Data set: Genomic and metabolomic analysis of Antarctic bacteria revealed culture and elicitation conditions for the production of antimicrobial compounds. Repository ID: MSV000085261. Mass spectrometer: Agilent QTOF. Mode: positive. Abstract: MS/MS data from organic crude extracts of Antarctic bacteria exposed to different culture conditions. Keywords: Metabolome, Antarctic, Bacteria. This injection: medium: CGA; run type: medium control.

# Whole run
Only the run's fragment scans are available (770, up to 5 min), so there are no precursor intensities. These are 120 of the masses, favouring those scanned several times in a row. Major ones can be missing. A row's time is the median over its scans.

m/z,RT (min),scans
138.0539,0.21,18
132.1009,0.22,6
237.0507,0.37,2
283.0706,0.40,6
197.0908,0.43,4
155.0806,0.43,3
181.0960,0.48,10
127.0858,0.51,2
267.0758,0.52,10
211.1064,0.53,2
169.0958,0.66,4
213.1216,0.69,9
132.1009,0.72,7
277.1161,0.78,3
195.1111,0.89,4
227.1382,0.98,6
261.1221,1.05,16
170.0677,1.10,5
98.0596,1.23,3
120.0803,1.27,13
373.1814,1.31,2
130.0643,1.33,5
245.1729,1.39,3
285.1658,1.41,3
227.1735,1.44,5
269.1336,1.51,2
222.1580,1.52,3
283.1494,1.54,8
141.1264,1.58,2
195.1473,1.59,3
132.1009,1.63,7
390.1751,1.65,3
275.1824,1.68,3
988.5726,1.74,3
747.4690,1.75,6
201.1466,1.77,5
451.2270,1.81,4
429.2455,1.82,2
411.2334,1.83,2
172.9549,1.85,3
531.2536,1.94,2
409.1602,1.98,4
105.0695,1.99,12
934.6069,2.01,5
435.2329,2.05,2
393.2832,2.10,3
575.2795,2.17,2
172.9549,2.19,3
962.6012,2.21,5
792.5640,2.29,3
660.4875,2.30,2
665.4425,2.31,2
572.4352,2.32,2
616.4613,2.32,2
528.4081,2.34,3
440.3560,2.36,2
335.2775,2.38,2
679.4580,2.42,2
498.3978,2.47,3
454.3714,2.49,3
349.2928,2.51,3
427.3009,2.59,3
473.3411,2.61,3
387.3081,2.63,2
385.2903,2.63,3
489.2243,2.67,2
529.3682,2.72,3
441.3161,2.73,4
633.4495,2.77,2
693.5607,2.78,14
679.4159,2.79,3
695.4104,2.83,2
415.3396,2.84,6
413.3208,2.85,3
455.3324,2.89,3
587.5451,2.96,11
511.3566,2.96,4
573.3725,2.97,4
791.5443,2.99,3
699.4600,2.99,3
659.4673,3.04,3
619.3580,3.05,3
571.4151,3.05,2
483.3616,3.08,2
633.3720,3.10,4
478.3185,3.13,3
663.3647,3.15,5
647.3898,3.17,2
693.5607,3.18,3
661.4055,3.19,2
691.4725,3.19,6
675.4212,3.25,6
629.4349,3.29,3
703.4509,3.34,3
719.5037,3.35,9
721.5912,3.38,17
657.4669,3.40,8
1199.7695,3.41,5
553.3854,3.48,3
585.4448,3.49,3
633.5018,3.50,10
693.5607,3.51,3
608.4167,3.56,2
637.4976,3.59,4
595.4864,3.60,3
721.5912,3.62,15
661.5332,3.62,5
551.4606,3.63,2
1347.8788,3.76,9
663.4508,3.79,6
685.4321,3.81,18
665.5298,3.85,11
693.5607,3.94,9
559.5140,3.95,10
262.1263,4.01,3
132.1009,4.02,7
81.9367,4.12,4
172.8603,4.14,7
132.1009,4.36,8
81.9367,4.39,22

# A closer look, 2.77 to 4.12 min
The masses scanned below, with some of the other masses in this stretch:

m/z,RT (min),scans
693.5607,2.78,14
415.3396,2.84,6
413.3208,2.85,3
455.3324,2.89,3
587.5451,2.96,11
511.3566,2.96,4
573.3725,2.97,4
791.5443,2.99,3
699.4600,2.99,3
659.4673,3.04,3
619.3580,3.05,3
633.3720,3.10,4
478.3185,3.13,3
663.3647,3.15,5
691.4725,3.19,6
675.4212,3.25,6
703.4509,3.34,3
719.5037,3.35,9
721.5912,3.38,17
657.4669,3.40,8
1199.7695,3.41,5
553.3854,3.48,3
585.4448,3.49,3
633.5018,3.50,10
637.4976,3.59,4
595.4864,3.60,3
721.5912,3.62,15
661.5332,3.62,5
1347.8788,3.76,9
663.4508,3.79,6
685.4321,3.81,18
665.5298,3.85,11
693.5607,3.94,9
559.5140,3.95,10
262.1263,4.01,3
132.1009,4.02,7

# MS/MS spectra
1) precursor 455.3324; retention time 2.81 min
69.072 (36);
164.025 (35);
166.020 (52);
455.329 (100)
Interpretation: Ion formula probably C24H48NaO6+. This scan alone may not settle the call.

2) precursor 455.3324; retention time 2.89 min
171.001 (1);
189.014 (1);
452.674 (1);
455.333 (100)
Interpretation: Ion formula probably C24H48NaO6+. This scan alone may not settle the call.

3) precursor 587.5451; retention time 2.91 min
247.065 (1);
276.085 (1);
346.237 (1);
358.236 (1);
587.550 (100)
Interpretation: Composition C36H72N2NaO2+; not identified further. Another ion of the same compound would help confirm this.

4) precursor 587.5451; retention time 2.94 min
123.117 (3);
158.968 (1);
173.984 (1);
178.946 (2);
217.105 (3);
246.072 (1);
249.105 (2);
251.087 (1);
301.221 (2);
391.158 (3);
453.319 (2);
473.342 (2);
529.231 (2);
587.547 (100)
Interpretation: Composition C36H72N2NaO2+; not identified further. Another ion of the same compound would help confirm this.

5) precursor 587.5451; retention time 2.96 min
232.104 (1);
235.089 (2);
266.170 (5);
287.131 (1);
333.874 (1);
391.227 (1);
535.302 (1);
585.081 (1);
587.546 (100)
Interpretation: Composition C36H72N2NaO2+; not identified further. Another ion of the same compound would help confirm this.

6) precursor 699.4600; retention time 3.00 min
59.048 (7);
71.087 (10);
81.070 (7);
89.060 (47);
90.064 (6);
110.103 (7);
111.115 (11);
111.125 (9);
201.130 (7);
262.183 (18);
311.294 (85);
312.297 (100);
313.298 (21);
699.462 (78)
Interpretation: By mass alone: 89.060 C4H9O2+, 81.070 C6H9+, 59.048 C3H7O+. Formula: undetermined. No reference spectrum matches.

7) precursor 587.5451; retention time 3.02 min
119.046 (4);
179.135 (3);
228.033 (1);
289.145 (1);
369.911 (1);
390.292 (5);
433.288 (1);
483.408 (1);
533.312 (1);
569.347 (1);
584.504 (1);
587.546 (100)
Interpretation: Ion formula probably C36H72N2NaO2+. Another ion of the same compound would help confirm this.

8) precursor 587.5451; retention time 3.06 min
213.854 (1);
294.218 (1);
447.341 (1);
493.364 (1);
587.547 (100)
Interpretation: Composition C36H72N2NaO2+; not identified further. Another ion of the same compound would help confirm this.

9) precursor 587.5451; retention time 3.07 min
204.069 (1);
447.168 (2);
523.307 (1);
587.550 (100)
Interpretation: Composition C36H72N2NaO2+; not identified further. Another ion of the same compound would help confirm this.

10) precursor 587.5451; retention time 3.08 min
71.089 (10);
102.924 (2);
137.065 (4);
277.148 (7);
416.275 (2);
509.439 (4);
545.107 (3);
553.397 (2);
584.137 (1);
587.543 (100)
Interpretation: Composition C36H72N2NaO2+; not identified further. Another ion of the same compound would help confirm this.

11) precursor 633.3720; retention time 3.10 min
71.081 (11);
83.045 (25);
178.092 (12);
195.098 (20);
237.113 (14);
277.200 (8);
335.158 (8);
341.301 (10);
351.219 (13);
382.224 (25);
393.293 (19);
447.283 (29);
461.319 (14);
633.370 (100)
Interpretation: Formula candidates: C37H54NaO7+, score 0.13. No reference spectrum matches.

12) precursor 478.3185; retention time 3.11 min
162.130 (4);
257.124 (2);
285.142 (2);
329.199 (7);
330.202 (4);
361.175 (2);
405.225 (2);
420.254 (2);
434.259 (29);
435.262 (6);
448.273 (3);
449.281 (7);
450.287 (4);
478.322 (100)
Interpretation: Ion C33H40N3+, likely [M+H]+ of C33H39N3; structure open. Likely class: Benzene and substituted derivatives.
Peak formulas, by exact mass: 478.322: C33H40N3+ (precursor); 450.287: C31H36N3+ loss of C2H4; 448.273: C31H34N3+ loss of C2H6; 434.259: C30H32N3+ loss of C3H8; 329.199: C23H25N2+ loss of C10H15N
Structure candidates, most likely first: CCN=C1C=CC(=C(c2ccc(N(CC)CC)cc2)c2ccc(N(CC)CC)cc2)c2ccccc21 as [M+H]+: 0.53; cascade blue, CCNc1cc(C(=C2C=CC(=[N+](CC)CC)C=C2)c2ccc(N(CC)CC)cc2)cc2ccccc12 as [M]+: 0.08; CCN=C1C=C(c2ccc(N(CC)CC)cc2)C(=Cc2ccc(N(CC)CC)cc2)c2ccccc21 as [M+H]+: 0.06; not listed: 0.33

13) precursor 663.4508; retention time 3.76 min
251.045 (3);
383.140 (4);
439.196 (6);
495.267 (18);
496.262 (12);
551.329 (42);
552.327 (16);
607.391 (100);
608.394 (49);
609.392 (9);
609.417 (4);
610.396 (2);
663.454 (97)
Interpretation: [M+H]+ of C42H63O4P. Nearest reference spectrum Tris(2,4-di-tert-butylphenyl)phosphate, C(C)(C)(C)c1cc(C(C)(C)C)ccc1OP(=O)(Oc1ccc(C(C)(C)C)cc1C(C)(C)C)Oc1ccc(C(C)(C)C)cc1C(C)(C)C; the fit is partial, so an isomer is as likely.
Peak formulas, by exact mass: 663.454: C42H64O4P+ (precursor); 607.391: C38H56O4P+ loss of C4H8; 551.329: C34H48O4P+ loss of C8H16; 495.267: C30H40O4P+ loss of C12H24; 383.140: C22H24O4P+

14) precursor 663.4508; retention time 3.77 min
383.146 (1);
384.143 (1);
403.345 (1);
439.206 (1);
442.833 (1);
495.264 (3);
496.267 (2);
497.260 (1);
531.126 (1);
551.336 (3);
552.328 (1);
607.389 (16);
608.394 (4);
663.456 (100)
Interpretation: Ion formula probably C42H64O4P+. Likely class: Organic phosphoric acids and derivatives.
Peak formulas, by exact mass: 663.456: C42H64O4P+ (precursor); 607.389: C38H56O4P+ loss of C4H8; 495.264: C30H40O4P+ loss of C12H24; 439.206: C26H32O4P+
Structure candidates for C42H63O4P [M+H]+, most likely first: Tris(2,4-di-tert-butylphenyl)phosphate, CC(C)(C)c1ccc(OP(=O)(Oc2ccc(C(C)(C)C)cc2C(C)(C)C)Oc2ccc(C(C)(C)C)cc2C(C)(C)C)c(C(C)(C)C)c1: 0.18; tris(3,5-ditert-butylphenyl) phosphate, CC(C)(C)c1cc(OP(=O)(Oc2cc(C(C)(C)C)cc(C(C)(C)C)c2)Oc2cc(C(C)(C)C)cc(C(C)(C)C)c2)cc(C(C)(C)C)c1: 0.06; tris(2,5-ditert-butylphenyl) phosphate, CC(C)(C)c1ccc(C(C)(C)C)c(OP(=O)(Oc2cc(C(C)(C)C)ccc2C(C)(C)C)Oc2cc(C(C)(C)C)ccc2C(C)(C)C)c1: 0.04; tris(3,4-ditert-butylphenyl) phosphate, CC(C)(C)c1ccc(OP(=O)(Oc2ccc(C(C)(C)C)c(C(C)(C)C)c2)Oc2ccc(C(C)(C)C)c(C(C)(C)C)c2)cc1C(C)(C)C: 0.04; not listed: 0.68

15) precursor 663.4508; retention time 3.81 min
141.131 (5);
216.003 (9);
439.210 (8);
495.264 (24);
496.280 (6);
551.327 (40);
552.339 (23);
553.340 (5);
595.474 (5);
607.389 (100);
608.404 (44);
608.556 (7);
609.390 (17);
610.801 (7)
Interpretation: Ion C42H64O4P+, likely [M+H]+ of C42H63O4P; structure open.
Peak formulas, by exact mass: 607.389: C38H56O4P+ loss of C4H8; 551.327: C34H48O4P+ loss of C8H16; 495.264: C30H40O4P+ loss of C12H24
Structure candidates for C42H63O4P [M+H]+, most likely first: Tris(2,4-di-tert-butylphenyl)phosphate, CC(C)(C)c1ccc(OP(=O)(Oc2ccc(C(C)(C)C)cc2C(C)(C)C)Oc2ccc(C(C)(C)C)cc2C(C)(C)C)c(C(C)(C)C)c1: 0.25; tris(2,5-ditert-butylphenyl) phosphate, CC(C)(C)c1ccc(C(C)(C)C)c(OP(=O)(Oc2cc(C(C)(C)C)ccc2C(C)(C)C)Oc2cc(C(C)(C)C)ccc2C(C)(C)C)c1: 0.05; CC(C)(C)c1cc(OP(=O)(Oc2ccc(C(C)(C)C)cc2C(C)(C)C)Oc2ccc(C(C)(C)C)cc2C(C)(C)C)cc(C(C)(C)C)c1: 0.04; not listed: 0.66

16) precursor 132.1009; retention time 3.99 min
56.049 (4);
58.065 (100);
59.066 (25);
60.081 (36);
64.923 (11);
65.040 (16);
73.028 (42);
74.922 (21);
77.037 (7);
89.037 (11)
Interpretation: Composition C6H14NO2+; not identified further. Likely class: Organonitrogen compounds.
Peak formulas, by exact mass: 73.028: C3H5O2+ loss of C3H9N; 65.040: C5H5+; 60.081: C3H10N+ loss of C3H4O2; 58.065: C3H8N+ loss of C3H6O2
Structure candidates for C6H13NO2 [M+H]+, most likely first: Beta-alanine betaine, C[N+](C)(C)CCC(=O)[O-]: 0.48; not listed: 0.52

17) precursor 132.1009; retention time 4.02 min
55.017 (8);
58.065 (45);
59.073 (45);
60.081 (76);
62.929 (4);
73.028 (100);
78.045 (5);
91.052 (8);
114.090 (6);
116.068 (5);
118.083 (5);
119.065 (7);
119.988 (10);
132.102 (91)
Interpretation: Composition C6H14NO2+; not identified further. Likely class: Organonitrogen compounds.
Peak formulas, by exact mass: 132.102: C6H14NO2+ (precursor); 114.090: C6H12NO+ loss of H2O; 73.028: C3H5O2+ loss of C3H9N; 60.081: C3H10N+ loss of C3H4O2; 58.065: C3H8N+ loss of C3H6O2; 55.017: C3H3O+
Structure candidates for C6H13NO2 [M+H]+, most likely first: Beta-alanine betaine, C[N+](C)(C)CCC(=O)[O-]: 0.52; not listed: 0.48

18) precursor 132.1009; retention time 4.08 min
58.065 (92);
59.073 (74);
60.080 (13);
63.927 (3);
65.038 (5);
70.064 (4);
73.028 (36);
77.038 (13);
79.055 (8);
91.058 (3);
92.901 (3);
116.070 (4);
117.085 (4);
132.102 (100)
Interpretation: Composition C6H14NO2+; not identified further.
Peak formulas, by exact mass: 132.102: C6H14NO2+ (precursor); 116.070: C5H10NO2+ loss of CH4; 79.055: C6H7+ loss of 2 H2O + NH3; 73.028: C3H5O2+ loss of C3H9N; 65.038: C5H5+; 60.080: C3H10N+ loss of C3H4O2; 58.065: C3H8N+ loss of C3H6O2
Structure candidates for C6H13NO2 [M+H]+, most likely first: Beta-alanine betaine, C[N+](C)(C)CCC(=O)[O-]: 0.52; not listed: 0.48

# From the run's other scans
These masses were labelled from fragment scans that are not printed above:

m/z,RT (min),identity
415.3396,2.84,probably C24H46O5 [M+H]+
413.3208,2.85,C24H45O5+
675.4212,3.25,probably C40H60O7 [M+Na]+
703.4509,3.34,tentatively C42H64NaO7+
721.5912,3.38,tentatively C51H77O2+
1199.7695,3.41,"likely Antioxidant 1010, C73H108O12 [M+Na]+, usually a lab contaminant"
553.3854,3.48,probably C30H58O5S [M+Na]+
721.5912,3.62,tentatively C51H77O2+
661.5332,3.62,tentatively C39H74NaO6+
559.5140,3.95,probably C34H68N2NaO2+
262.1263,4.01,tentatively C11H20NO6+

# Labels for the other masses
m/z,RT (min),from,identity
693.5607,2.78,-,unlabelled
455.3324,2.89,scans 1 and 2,tentatively C24H48NaO6+
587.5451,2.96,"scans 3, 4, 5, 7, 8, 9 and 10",probably C36H72N2NaO2+
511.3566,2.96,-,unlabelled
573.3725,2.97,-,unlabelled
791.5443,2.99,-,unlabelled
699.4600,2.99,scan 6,unlabelled
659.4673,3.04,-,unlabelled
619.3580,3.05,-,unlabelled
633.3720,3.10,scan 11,unlabelled
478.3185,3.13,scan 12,probably C33H39N3 [M+H]+
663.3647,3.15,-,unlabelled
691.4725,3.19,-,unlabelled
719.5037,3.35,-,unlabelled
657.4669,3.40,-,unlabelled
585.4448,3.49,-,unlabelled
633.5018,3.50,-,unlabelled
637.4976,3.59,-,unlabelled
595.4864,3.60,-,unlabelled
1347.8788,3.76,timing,"probably [2M+Na]+ of the molecule that gives 663.4508 (tentatively Tris(2,4-di-tert-butylphenyl)phosphate or an isomer), usually a lab contaminant"
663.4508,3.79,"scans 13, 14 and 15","tentatively Tris(2,4-di-tert-butylphenyl)phosphate or an isomer, C42H63O4P [M+H]+, usually a lab contaminant"
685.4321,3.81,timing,"probably [M+Na]+ of the molecule that gives 663.4508 (tentatively Tris(2,4-di-tert-butylphenyl)phosphate or an isomer), usually a lab contaminant"
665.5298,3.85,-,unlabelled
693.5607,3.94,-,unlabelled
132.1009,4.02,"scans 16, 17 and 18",C6H14NO2+

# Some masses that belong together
- At 3.79 min, 3 masses probably come from one molecule, tentatively Tris(2,4-di-tert-butylphenyl)phosphate or an isomer (C42H63O4P), usually a lab contaminant: 663.4508 [M+H]+, 685.4321 [M+Na]+ and 1347.8788 [2M+Na]+.